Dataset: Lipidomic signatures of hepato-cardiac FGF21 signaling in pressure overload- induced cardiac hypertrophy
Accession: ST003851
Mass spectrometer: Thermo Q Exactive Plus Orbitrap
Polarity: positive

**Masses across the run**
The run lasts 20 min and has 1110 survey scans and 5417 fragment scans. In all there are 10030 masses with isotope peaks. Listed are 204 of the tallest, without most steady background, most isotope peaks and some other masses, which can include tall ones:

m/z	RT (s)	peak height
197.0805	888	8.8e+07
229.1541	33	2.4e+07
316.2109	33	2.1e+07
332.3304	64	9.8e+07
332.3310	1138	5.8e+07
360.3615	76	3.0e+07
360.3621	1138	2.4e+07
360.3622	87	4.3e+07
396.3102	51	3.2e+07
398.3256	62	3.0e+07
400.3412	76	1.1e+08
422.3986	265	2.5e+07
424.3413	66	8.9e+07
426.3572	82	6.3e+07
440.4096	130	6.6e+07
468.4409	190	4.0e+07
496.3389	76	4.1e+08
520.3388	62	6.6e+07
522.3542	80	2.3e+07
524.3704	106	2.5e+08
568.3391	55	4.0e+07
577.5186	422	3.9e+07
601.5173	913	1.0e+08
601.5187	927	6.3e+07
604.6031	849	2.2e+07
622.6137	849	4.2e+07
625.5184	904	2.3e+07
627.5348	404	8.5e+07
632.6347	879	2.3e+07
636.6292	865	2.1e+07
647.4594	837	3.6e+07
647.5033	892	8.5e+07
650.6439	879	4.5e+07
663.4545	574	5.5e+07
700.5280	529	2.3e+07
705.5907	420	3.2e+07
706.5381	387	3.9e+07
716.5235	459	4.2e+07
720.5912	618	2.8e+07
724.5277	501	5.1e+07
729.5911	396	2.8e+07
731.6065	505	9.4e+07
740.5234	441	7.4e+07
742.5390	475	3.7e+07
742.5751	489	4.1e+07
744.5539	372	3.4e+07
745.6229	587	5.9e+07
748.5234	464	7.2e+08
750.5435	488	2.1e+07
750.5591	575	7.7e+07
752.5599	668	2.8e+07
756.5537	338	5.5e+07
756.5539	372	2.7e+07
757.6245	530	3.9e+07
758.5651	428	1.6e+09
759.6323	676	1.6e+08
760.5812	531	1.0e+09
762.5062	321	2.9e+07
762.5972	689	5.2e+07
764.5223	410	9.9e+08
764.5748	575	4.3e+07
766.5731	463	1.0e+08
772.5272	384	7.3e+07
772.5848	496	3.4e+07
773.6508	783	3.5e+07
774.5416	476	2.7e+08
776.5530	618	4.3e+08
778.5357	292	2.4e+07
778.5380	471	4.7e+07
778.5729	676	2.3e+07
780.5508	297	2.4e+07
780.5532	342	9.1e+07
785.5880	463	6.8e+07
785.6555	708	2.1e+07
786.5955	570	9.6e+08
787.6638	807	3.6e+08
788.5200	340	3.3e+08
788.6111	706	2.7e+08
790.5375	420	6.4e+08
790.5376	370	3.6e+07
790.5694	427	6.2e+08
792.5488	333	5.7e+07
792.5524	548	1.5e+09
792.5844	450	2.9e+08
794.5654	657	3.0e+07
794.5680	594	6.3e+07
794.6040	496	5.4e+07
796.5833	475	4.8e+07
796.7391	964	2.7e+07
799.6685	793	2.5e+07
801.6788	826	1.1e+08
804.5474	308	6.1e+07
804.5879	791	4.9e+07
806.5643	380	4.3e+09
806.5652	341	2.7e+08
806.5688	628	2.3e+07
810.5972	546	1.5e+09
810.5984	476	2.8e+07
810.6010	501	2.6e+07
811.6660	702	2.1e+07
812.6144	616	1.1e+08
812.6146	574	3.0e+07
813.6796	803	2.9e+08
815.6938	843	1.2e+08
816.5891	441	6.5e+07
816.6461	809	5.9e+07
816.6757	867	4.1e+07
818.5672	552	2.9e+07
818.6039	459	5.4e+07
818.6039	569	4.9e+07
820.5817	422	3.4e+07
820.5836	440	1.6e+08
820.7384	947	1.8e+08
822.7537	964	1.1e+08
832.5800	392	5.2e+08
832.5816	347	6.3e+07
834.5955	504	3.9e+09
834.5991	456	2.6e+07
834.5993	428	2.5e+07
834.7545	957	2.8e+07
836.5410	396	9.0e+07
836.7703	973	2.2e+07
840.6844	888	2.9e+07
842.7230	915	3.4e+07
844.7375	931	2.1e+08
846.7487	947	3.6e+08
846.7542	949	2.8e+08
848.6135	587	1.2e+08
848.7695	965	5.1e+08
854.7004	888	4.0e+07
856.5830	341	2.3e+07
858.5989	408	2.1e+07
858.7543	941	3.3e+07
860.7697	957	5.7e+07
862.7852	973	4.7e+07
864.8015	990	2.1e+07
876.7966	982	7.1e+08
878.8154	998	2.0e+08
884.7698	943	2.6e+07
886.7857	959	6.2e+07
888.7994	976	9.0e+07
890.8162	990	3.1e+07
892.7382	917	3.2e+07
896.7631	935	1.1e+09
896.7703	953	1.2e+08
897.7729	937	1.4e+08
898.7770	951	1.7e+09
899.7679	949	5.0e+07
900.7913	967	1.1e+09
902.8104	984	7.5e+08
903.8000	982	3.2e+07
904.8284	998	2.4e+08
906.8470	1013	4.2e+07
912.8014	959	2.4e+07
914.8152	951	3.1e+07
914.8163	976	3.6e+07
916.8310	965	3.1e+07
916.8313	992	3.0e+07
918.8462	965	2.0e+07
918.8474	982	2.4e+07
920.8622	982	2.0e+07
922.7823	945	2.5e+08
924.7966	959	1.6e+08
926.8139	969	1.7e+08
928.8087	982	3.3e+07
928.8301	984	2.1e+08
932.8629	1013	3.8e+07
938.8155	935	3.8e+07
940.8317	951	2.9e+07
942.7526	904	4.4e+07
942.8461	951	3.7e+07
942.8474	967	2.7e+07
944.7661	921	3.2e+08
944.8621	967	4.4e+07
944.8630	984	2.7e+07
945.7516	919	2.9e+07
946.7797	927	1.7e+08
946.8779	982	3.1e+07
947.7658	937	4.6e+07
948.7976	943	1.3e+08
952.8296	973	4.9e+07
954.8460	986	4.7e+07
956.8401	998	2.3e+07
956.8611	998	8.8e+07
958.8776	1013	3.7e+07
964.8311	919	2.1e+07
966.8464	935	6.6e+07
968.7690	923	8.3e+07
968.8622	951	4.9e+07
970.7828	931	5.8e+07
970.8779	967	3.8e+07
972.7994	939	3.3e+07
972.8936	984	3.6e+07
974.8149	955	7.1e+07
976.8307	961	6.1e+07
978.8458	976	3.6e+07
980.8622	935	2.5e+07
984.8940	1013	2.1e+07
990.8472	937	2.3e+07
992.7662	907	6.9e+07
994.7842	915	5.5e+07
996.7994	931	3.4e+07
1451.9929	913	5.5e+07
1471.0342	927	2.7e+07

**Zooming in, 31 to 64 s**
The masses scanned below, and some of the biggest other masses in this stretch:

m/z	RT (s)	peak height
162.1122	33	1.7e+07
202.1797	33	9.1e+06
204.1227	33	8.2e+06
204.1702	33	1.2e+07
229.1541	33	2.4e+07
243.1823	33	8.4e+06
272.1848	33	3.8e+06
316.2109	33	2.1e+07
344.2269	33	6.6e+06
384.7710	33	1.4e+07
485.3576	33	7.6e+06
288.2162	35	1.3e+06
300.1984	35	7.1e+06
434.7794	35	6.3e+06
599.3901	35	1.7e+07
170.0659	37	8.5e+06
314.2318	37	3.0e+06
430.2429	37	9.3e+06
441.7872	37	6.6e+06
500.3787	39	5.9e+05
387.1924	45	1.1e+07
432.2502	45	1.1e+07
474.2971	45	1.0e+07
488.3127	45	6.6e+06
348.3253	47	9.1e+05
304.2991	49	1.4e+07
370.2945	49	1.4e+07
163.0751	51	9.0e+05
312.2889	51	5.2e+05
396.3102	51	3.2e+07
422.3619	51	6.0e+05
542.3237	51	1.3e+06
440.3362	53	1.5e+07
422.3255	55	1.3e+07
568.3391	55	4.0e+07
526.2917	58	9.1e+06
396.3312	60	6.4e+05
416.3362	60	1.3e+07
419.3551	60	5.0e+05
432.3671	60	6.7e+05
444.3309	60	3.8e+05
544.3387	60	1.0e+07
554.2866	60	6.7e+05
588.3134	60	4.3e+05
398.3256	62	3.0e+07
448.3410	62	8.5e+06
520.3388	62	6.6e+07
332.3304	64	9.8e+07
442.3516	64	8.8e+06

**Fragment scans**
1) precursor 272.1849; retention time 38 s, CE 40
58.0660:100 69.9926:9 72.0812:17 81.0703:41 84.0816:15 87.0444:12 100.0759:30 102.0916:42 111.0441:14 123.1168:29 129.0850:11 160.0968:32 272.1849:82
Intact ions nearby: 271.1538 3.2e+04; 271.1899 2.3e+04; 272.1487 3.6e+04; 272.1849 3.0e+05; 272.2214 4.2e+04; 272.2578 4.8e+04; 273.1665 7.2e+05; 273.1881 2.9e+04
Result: The ion is C14H26NO4+. (p = 0.99).
Peak assignments: 58.0660: C3H8N+; 69.9926: C2NO2+; 72.0812: C4H10N+; 81.0703: C6H9+; 84.0816: C5H10N+; 87.0444: C4H7O2+; 100.0759: C5H10NO+; 102.0916: C5H12NO+; 111.0441: C6H7O2+; 123.1168: C9H15+; 160.0968: C7H14NO3+; 272.1849: C14H26NO4+ (precursor)
Chance of each structure for C14H25NO4 [M+H]+: CC1(C)CC(OC(=O)CCCC(=O)O)CC(C)(C)N1: 0.28; COC(=O)CCC(=O)OC1CC(C)(C)NC(C)(C)C1: 0.14; CC(CC(=O)OC1CC(C)(C)NC(C)(C)C1)C(=O)O: 0.05; something else: 0.53

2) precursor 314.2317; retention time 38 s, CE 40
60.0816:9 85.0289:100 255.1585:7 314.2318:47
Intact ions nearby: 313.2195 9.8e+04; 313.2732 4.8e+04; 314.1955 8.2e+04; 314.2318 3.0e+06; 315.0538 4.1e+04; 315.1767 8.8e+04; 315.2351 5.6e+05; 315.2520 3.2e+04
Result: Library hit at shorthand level: CAR 10:1 | C17H32NO4 | [M]+. Belongs to acylcarnitine.
Peak assignments: 60.0816: C3H10N+; 85.0289: C4H5O2+; 255.1585: C14H23O4+ loss of C3H9N; 314.2318: C17H32NO4+ (precursor)

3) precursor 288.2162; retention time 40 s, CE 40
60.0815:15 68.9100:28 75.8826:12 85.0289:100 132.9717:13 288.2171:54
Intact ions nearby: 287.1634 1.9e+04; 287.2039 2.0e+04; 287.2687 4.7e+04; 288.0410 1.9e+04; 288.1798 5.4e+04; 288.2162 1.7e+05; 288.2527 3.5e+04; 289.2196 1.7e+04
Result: The ion is C15H30NO4+. (p = 0.96). Likely class: Fatty Acyls.
Peak assignments: 60.0815: C3H10N+; 85.0289: C4H5O2+; 288.2171: C15H30NO4+ (precursor)

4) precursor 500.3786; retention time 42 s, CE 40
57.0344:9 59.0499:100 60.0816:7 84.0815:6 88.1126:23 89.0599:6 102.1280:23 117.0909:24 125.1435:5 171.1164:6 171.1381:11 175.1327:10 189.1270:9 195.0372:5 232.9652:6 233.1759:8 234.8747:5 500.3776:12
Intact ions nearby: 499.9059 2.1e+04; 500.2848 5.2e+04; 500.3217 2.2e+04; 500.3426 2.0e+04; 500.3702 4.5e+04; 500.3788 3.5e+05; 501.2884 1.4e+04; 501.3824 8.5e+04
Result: The ion is C24H54NO9+. (p = 0.97). Likely class: Organooxygen compounds.
Peak assignments: 57.0344: C3H5O+; 59.0499: C3H7O+; 89.0599: C4H9O2+; 117.0909: C6H13O2+; 171.1164: C13H15+; 171.1381: C10H19O2+; 175.1327: C9H19O3+; 189.1270: C13H17O+; 233.1759: C12H25O4+; 500.3776: C24H54NO9+ (precursor)

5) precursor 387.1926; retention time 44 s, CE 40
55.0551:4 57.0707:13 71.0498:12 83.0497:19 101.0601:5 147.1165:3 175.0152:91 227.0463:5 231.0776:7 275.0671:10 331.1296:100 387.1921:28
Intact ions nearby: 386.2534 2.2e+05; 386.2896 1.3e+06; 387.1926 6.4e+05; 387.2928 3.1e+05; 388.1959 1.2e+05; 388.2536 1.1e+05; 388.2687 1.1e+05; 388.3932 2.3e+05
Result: The ion is C21H32KO4+. Another ion of the same compound would help confirm this. (p = 0.97).
Peak assignments: 57.0707: C4H9+; 71.0498: C4H7O+; 83.0497: C5H7O+; 101.0601: C5H9O2+; 175.0152: C8H8KO2+; 227.0463: C12H12KO2+; 231.0776: C12H16KO2+; 331.1296: C17H24KO4+ loss of C4H8; 387.1921: C21H32KO4+ (precursor)

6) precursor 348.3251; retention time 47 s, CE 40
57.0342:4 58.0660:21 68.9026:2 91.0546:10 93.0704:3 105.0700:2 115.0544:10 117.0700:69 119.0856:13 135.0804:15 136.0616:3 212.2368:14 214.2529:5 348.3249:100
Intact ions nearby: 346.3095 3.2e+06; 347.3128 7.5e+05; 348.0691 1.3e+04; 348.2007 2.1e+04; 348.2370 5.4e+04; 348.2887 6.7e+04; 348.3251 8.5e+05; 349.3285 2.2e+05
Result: The ion is C23H42NO+. (p = 1.00). Likely class: Benzene and substituted derivatives.
Peak assignments: 57.0342: C3H5O+; 58.0660: C3H8N+; 91.0546: C7H7+; 115.0544: C9H7+; 117.0700: C9H9+; 119.0856: C9H11+; 135.0804: C9H11O+; 212.2368: C14H30N+; 214.2529: C14H32N+; 348.3249: C23H42NO+ (precursor)
Chance of each structure for C23H42NO [M]+: CCCCCCCCCCCC[N+](C)(C)C(C)C(O)c1ccccc1: 0.23; something else: 0.77

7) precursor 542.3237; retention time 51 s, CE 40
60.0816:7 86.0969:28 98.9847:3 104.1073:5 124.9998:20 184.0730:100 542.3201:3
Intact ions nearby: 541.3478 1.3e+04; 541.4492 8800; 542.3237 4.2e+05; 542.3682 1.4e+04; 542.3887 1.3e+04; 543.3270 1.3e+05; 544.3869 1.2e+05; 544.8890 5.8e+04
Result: lysophosphatidylcholine; LPC 20:5; C28H48NO7P; [M+H]+. Double-bond position and branching are not determined.
Peak assignments: 60.0816: C3H10N+; 86.0969: C5H12N+; 104.1073: C5H14NO+; 124.9998: C2H6O4P+; 184.0730: C5H15NO4P+; 542.3201: C28H49NO7P+ (precursor)

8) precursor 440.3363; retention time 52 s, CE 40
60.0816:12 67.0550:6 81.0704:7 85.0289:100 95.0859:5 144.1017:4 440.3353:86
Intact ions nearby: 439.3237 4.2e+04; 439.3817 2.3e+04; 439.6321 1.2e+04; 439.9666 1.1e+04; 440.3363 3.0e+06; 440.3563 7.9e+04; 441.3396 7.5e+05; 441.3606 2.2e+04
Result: CAR 18:2;O, C25H45NO5, [M+H]+; acylcarnitine by its class-specific fragments. The places of the oxygens and of any double bond are not determined.
Peak assignments: 60.0816: C3H10N+; 67.0550: C5H7+; 81.0704: C6H9+; 85.0289: C4H5O2+; 95.0859: C7H11+; 144.1017: C7H14NO2+; 440.3353: C25H46NO5+ (precursor)

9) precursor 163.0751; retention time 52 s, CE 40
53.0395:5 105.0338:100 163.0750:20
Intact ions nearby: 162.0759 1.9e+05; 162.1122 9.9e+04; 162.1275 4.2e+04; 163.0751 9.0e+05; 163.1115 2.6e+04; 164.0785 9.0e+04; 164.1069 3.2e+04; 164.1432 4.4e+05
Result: Ion C10H11O2+, likely [M+H]+ of C10H10O2; structure open. (p = 0.91). Likely class: Benzene and substituted derivatives.
Peak assignments: 53.0395: C4H5+; 105.0338: C7H5O+ loss of C3H6O; 163.0750: C10H11O2+ (precursor)
Chance of each structure for C10H10O2 [M+H]+: Benzoylacetone, CC(=O)CC(=O)c1ccccc1: 0.37; Allyl benzoate, C=CCOC(=O)c1ccccc1: 0.17; oxetan-2-yl(phenyl)methanone, O=C(c1ccccc1)C1CCO1: 0.04; [(Z)-prop-1-enyl] benzoate, CC=COC(=O)c1ccccc1: 0.03; something else: 0.39

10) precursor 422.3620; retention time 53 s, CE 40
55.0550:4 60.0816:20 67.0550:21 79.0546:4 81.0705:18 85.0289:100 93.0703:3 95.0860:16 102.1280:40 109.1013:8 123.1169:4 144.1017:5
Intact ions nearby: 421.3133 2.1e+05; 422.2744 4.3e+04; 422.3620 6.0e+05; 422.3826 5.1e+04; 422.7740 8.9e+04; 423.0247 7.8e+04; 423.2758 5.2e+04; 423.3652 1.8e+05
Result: The ion is C26H48NO3+. (p = 1.00).
Peak assignments: 60.0816: C3H10N+; 67.0550: C5H7+; 79.0546: C6H7+; 81.0705: C6H9+; 85.0289: C4H5O2+; 95.0860: C7H11+; 102.1280: C6H16N+; 109.1013: C8H13+; 144.1017: C7H14NO2+
Chance of each structure for C26H48NO3 [M]+: CCC=CCC=CCC=CCCCCCCCCCOC(CC(=O)O)C[N+](C)(C)C (in silico): 0.14; something else: 0.86

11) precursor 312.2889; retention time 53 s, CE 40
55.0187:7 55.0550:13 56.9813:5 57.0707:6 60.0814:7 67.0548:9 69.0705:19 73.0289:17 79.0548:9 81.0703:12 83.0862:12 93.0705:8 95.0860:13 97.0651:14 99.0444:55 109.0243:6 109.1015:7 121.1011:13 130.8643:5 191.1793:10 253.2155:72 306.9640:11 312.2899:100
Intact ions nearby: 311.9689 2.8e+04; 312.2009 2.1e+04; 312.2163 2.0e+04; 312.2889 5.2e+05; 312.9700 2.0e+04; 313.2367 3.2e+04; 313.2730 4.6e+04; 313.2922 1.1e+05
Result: Ion C19H38NO2+, likely [M]+ of C19H38NO2; structure open. (p = 0.92). Likely class: Organonitrogen compounds.
Peak assignments: 55.0187: C3H3O+; 55.0550: C4H7+; 57.0707: C4H9+; 60.0814: C3H10N+; 67.0548: C5H7+; 69.0705: C5H9+; 73.0289: C3H5O2+; 79.0548: C6H7+; 81.0703: C6H9+; 83.0862: C6H11+; 93.0705: C7H9+; 95.0860: C7H11+; 97.0651: C6H9O+; 99.0444: C5H7O2+; 109.1015: C8H13+; 121.1011: C9H13+; 253.2155: C16H29O2+ loss of C3H9N; 312.2899: C19H38NO2+ (precursor)

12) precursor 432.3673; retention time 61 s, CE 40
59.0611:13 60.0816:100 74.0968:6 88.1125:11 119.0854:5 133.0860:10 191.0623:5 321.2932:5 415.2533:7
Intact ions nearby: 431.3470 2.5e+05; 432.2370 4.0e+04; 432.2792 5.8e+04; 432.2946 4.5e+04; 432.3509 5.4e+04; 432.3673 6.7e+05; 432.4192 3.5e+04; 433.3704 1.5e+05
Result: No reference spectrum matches. Ranked ion formulas (unconfirmed): C24H50NO5+, score 0.75. Assuming C24H50NO5+: peaks explained: 119.0854 C9H11+, 88.1125 C5H14N+, 74.0968 C4H12N+, 60.0816 C3H10N+.

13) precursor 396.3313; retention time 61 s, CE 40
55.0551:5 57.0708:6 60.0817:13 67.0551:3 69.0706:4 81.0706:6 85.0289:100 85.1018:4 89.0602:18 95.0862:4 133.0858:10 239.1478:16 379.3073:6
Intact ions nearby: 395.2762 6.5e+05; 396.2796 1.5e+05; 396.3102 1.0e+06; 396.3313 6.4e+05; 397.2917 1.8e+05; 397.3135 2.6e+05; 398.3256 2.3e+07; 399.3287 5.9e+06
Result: [M+NH4]+ of C20H42O6; a weak lead is 2-[2-[2-[2-(2-decoxyethoxy)ethoxy]ethoxy]ethoxy]ethanol, CCCCCCCCCCOCCOCCOCCOCCOCCO or something close to it. (p = 0.51) Likely class: Organooxygen compounds. This scan alone may not settle the call. The spectrum may be mixed.
Peak assignments: 55.0551: C4H7+; 57.0708: C4H9+; 69.0706: C5H9+; 81.0706: C6H9+; 85.0289: C4H5O2+; 85.1018: C6H13+; 89.0602: C4H9O2+; 95.0862: C7H11+; 133.0858: C6H13O3+; 379.3073: C20H43O6+ loss of NH3
Chance of each structure for C20H42O6 [M+NH4]+: 2-[2-[2-[2-(2-decoxyethoxy)ethoxy]ethoxy]ethoxy]ethanol, CCCCCCCCCCOCCOCCOCCOCCOCCO: 0.37; CCCCCCC(C)CCOCCOCCOCCOCCOCCO: 0.05; something else: 0.58

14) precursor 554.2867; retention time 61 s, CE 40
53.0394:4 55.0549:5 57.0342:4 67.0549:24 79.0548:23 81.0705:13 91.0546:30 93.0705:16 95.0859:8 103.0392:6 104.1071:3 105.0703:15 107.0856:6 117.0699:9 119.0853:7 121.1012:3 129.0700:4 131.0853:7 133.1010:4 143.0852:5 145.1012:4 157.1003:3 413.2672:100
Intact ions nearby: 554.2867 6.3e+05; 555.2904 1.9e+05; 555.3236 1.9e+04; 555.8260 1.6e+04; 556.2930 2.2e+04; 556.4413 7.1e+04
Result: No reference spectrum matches. Ranked ion formulas (unconfirmed): C28H45NO8P+, score 0.50. If right, neutral C28H44NO8P, [M+H]+. Assuming C28H45NO8P+: fragments: 145.1012 C11H13+, 143.0852 C11H11+, 133.1010 C10H13+, 131.0853 C10H11+, 129.0700 C10H9+, 119.0853 C9H11+, 117.0699 C9H9+, 107.0856 C8H11+, 105.0703 C8H9+, 103.0392 C4H7O3+, 95.0859 C7H11+, 93.0705 C7H9+, 91.0546 C7H7+, 81.0705 C6H9+, 79.0548 C6H7+, 67.0549 C5H7+, 57.0342 C3H5O+, 55.0549 C4H7+. Neutral losses: C2H8NO4P to 413.2672.

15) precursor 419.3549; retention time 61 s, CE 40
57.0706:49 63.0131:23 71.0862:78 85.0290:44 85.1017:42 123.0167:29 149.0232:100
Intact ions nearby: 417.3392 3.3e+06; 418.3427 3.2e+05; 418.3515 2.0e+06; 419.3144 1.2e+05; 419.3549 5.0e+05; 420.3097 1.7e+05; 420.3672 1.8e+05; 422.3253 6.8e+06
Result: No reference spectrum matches. Ranked ion formulas (unconfirmed): C24H51O3S+, score 0.23. Low-mass fragments fit 85.1017 C6H13+, 85.0290 C4H5O2+, 71.0862 C5H11+, 57.0706 C4H9+.

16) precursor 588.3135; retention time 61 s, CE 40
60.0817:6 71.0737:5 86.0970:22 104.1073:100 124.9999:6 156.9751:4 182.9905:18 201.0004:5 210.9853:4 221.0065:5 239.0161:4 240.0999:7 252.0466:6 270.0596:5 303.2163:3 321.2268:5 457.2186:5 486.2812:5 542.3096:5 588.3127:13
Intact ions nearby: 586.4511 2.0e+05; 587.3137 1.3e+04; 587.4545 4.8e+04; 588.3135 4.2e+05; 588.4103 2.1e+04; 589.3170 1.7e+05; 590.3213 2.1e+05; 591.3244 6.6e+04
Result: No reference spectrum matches. Ranked ion formulas (unconfirmed): C30H47NNaO9+, score 0.19. Low-mass fragments fit 104.1073 C5H14NO+, 86.0970 C5H12N+, 60.0817 C3H10N+. Often a marker: 104.1073 (choline), 86.0970 (leucine or isoleucine immonium); isomers are possible.

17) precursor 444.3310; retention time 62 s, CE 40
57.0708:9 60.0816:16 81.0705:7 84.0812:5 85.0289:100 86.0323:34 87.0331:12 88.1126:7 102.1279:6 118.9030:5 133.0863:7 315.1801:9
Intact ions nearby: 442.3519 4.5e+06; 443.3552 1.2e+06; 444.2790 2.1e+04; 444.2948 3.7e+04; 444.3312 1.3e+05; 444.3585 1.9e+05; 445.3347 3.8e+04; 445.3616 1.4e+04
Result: A weak lead: CAR 17:1;O2, C24H45NO6, [M+H]+. (p = 0.52) The spectrum may be mixed.
Peak assignments: 57.0708: C4H9+; 60.0816: C3H10N+; 81.0705: C6H9+; 84.0812: C5H10N+; 85.0289: C4H5O2+; 88.1126: C5H14N+; 102.1279: C6H16N+; 315.1801: C16H27O6+

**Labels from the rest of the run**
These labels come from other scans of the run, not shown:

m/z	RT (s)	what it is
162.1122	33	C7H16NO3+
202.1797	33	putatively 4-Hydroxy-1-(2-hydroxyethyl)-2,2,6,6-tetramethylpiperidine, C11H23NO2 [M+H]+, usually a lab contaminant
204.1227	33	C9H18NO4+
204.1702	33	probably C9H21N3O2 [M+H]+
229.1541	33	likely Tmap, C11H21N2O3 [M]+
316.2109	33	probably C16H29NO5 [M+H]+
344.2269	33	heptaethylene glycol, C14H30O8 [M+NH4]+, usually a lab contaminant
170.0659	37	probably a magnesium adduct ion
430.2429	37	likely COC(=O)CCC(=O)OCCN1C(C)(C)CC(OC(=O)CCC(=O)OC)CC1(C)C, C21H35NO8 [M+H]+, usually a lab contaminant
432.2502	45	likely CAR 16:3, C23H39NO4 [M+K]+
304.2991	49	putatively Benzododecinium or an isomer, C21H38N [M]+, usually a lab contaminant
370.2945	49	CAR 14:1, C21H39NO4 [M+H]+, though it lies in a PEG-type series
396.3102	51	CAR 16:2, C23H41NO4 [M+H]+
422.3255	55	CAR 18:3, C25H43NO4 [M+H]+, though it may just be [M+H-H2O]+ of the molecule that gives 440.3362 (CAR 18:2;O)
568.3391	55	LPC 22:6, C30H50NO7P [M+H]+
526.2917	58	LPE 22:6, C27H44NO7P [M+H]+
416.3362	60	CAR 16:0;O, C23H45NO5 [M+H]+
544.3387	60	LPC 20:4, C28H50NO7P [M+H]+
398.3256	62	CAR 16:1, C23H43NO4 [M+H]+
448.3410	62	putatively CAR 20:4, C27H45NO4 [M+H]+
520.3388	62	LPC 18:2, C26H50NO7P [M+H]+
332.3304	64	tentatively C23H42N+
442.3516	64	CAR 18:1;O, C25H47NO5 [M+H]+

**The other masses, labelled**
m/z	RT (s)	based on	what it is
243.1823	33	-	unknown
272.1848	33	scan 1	C14H26NO4+
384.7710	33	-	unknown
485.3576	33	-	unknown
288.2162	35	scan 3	C15H30NO4+
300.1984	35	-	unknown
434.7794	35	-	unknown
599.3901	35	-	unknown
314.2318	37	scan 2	putatively CAR 10:1, C17H32NO4 [M]+
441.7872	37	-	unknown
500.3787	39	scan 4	C24H54NO9+
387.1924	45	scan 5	probably C21H32KO4+
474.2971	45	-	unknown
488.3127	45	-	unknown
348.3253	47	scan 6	C23H42NO+
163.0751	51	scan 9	probably C10H10O2 [M+H]+
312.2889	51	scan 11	probably C19H38NO2 [M]+
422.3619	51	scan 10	C26H48NO3+
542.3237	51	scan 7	LPC 20:5, C28H48NO7P [M+H]+
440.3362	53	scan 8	CAR 18:2;O, C25H45NO5 [M+H]+
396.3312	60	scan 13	tentatively 2-[2-[2-[2-(2-decoxyethoxy)ethoxy]ethoxy]ethoxy]ethanol or an isomer, C20H42O6 [M+NH4]+ (the spectrum may be mixed), usually a lab contaminant
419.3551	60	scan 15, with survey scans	probably an isotope peak of 418.3517
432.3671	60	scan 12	unknown
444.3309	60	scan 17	tentatively CAR 17:1;O2, C24H45NO6 [M+H]+ (the spectrum may be mixed)
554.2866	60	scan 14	unknown
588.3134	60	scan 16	unknown